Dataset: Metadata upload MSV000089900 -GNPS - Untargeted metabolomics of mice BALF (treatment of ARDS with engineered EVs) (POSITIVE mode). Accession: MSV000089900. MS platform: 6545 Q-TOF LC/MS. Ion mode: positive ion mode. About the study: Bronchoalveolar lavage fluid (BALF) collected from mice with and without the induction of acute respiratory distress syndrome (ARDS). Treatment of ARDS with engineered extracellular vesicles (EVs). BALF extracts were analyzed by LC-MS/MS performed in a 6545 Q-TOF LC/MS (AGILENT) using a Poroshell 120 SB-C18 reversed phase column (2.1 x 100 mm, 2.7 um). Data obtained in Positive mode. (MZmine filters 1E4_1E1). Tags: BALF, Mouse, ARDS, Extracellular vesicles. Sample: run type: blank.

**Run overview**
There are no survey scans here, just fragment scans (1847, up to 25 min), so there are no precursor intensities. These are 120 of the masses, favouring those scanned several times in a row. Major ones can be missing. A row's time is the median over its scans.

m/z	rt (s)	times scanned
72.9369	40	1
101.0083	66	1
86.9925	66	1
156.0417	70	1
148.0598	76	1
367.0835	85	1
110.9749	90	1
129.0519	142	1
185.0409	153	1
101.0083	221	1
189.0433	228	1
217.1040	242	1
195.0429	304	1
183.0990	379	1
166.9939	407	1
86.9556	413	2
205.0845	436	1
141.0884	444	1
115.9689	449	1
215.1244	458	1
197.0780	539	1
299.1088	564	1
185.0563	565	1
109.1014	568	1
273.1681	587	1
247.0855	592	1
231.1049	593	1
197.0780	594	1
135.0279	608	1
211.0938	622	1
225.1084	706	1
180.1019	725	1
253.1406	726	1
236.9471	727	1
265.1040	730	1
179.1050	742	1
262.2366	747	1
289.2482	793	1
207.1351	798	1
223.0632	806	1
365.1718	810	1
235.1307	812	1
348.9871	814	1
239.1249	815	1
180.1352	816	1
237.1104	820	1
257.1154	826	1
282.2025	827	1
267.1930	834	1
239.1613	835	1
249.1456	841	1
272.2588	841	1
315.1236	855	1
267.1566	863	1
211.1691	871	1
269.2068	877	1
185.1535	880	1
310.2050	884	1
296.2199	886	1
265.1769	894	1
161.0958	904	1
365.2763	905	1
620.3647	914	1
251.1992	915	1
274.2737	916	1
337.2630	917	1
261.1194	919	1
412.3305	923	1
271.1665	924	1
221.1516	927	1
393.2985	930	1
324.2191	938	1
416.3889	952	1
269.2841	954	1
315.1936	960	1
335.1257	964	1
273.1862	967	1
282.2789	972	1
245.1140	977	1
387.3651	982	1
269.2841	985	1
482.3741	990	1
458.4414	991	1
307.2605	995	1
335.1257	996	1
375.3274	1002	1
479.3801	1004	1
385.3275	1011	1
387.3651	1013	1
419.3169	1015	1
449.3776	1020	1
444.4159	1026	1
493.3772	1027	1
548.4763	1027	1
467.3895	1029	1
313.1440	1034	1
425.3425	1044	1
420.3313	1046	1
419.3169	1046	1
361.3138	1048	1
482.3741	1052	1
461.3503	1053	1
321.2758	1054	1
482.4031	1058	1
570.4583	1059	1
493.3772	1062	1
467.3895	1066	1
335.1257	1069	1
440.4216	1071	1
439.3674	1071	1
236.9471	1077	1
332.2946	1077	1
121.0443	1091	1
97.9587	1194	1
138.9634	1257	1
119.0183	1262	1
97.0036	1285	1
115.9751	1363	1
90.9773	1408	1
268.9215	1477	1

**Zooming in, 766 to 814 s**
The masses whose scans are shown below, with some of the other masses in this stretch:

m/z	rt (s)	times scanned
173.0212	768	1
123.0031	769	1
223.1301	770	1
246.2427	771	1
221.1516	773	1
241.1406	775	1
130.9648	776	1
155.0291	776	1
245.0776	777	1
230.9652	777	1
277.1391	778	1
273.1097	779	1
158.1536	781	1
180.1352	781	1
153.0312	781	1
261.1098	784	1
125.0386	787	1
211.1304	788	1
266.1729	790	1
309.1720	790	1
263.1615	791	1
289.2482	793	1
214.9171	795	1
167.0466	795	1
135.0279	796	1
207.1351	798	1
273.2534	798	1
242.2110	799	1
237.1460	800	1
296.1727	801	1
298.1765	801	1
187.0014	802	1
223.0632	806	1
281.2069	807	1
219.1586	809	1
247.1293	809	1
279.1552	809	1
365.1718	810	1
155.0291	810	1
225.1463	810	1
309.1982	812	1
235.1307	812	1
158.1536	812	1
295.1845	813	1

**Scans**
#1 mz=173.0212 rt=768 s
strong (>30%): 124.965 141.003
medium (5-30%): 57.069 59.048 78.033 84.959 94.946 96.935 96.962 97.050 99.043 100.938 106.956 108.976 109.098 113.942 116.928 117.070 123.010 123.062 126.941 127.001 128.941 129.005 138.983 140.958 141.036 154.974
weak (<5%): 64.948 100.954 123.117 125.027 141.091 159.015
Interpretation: No confident match or formula.

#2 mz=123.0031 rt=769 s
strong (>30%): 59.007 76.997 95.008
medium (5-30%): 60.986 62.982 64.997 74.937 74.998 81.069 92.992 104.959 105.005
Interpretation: Reads as inorganic or metal-containing ion. A better scan would help confirm this. Estimated probability 0.63.

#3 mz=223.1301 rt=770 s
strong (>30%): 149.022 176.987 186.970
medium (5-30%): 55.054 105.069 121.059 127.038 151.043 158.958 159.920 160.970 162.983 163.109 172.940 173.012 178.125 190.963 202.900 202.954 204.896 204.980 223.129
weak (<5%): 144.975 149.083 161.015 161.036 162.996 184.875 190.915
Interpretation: Neutral losses: C2H4O2 to 163.109.

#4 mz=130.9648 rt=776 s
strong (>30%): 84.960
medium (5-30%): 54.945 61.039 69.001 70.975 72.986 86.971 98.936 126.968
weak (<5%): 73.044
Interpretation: Reads as inorganic or metal-containing ion. Estimated probability 0.80.

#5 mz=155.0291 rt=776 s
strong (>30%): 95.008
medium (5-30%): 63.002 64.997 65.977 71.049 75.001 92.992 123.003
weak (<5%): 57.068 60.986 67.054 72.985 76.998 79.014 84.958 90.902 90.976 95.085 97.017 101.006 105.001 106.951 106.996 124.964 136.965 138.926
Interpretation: Neutral losses: CH4O to 123.003, C2H4O2 to 95.008. Tentative formulas, best first: C4H12O2PS+, score 0.15.

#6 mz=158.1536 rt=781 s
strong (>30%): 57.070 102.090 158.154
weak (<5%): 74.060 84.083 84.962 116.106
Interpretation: C9H20NO+; most likely C9H19NO as [M+H]+. No structure assigned. A better scan would help confirm this. Estimated probability 0.80.
Ranked candidates for C9H19NO [M+H]+: N-tert-butyl-2,2-dimethylpropanamide, CC(C)(C)NC(=O)C(C)(C)C: 20%; N,N-dibutylformamide, CCCCN(C=O)CCCC: 3%; not listed: 77%
Peak assignments: 158.154: precursor; 116.106: C6H14NO+; 102.090: C5H12NO+; 74.060: C3H8NO+; 57.070: C4H9+

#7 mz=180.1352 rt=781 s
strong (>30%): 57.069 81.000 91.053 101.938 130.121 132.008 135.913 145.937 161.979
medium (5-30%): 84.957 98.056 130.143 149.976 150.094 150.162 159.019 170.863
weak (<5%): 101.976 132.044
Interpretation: Comes out with scan 6, and the two masses fit one molecule, C9H19NO, as [M+H]+ there and [M+Na]+ here. The ion is then C9H19NNaO+.

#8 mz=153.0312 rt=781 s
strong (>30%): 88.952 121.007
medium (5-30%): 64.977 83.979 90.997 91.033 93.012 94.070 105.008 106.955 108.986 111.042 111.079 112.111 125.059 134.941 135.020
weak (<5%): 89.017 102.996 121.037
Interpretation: Tentative composition C4H10O4P+. Much of the strong signal is not assigned to this ion.

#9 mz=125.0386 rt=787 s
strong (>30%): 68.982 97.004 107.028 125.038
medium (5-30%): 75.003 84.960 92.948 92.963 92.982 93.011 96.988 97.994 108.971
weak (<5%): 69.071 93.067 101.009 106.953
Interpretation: Reads as aluminium adduct ion (AlC2H10O4+). Estimated probability 0.79.

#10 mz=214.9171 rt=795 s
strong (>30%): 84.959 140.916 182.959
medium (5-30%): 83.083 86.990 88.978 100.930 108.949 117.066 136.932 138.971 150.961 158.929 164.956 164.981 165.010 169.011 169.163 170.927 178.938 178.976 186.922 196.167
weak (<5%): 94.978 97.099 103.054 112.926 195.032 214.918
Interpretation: Reads as inorganic or metal-containing ion. A better scan would help confirm this. Estimated probability 0.66.

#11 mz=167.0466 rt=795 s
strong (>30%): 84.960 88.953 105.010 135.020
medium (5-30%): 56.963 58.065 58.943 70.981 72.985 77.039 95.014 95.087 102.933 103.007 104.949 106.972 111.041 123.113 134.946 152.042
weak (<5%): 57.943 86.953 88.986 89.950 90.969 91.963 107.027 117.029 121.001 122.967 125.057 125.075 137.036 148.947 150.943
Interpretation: Neutral losses: CH4O to 135.020.

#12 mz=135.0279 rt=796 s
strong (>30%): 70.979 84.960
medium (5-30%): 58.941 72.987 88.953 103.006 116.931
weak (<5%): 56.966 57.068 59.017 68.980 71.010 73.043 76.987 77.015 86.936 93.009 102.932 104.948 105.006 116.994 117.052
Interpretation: Reads as inorganic or metal-containing ion. Estimated probability 0.80.

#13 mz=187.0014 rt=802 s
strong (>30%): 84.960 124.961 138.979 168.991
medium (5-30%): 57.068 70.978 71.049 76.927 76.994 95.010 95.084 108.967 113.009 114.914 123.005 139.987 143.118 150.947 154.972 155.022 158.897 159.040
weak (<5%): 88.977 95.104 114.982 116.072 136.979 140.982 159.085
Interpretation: Tentative composition C3H8O7P+. A better scan would help confirm this. Much of the strong signal is not assigned to this ion.

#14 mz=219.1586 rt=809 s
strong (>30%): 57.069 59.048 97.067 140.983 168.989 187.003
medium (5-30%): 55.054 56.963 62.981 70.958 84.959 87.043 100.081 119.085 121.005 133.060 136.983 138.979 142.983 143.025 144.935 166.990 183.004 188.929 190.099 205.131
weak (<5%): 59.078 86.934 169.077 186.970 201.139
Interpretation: Tentative composition C11H23O4+. Much of the strong signal is not assigned to this ion.

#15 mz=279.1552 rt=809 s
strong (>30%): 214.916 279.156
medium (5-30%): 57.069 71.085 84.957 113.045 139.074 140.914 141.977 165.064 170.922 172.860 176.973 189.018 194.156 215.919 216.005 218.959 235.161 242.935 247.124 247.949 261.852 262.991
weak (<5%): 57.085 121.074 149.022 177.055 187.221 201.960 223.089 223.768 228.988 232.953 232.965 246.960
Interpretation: No confident match or formula.

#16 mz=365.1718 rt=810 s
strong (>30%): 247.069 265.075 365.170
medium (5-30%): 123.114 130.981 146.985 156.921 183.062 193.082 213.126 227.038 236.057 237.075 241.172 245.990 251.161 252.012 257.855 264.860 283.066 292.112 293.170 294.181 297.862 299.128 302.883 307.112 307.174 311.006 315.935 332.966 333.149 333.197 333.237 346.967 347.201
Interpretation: Tentative composition C14H31NaO7P+. The call may need more than this one scan.

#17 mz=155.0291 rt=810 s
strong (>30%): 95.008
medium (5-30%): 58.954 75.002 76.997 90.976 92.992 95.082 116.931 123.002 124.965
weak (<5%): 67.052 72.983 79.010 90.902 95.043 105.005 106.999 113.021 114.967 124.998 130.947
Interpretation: Neutral losses: CH4O to 123.002, C2H4O2 to 95.008.

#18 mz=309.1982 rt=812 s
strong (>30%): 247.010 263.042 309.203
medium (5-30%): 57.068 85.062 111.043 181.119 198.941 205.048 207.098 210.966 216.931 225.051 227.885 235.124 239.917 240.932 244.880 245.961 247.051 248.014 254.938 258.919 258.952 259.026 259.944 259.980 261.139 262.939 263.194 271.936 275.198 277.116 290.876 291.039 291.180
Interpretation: Neutral losses: CH2O2 to 263.194.

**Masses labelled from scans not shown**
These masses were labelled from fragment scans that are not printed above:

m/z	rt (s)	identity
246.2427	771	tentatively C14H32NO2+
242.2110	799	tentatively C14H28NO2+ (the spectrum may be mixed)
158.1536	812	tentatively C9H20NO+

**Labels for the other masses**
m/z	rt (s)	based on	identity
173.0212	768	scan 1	unknown
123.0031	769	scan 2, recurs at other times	probably an inorganic or metal-containing ion (perhaps background, or a peak's tail)
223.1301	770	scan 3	unknown
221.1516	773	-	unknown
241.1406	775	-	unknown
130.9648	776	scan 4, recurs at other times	probably an inorganic or metal-containing ion (perhaps background, or a peak's tail)
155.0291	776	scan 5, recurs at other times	unknown (perhaps background, or a peak's tail)
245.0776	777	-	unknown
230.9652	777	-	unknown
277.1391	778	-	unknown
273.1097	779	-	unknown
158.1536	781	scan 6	probably C9H19NO [M+H]+
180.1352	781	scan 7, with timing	probably [M+Na]+ of the molecule that gives 158.1536 (C9H19NO)
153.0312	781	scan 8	tentatively C4H10O4P+ (the spectrum may be mixed)
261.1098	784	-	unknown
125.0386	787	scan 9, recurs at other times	probably an aluminium adduct ion (perhaps background, or a peak's tail)
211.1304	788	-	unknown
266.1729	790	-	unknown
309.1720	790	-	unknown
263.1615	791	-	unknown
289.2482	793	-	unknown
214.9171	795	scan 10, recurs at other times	probably an inorganic or metal-containing ion (perhaps background, or a peak's tail)
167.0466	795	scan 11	unknown
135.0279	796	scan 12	probably an inorganic or metal-containing ion
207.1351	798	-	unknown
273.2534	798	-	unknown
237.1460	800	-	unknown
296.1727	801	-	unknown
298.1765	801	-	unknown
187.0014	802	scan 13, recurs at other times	tentatively C3H8O7P+ (the spectrum may be mixed) (perhaps background, or a peak's tail)
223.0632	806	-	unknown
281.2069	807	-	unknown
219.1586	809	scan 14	tentatively C11H23O4+ (the spectrum may be mixed)
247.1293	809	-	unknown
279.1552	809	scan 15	unknown
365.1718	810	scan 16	tentatively C14H31NaO7P+
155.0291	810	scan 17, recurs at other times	unknown (perhaps background, or a peak's tail)
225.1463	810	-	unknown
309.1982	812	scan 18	unknown
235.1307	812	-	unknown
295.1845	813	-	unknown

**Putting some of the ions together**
- At 781 s, 2 masses probably come from one molecule, C9H19NO: 158.1536 [M+H]+ and 180.1352 [M+Na]+.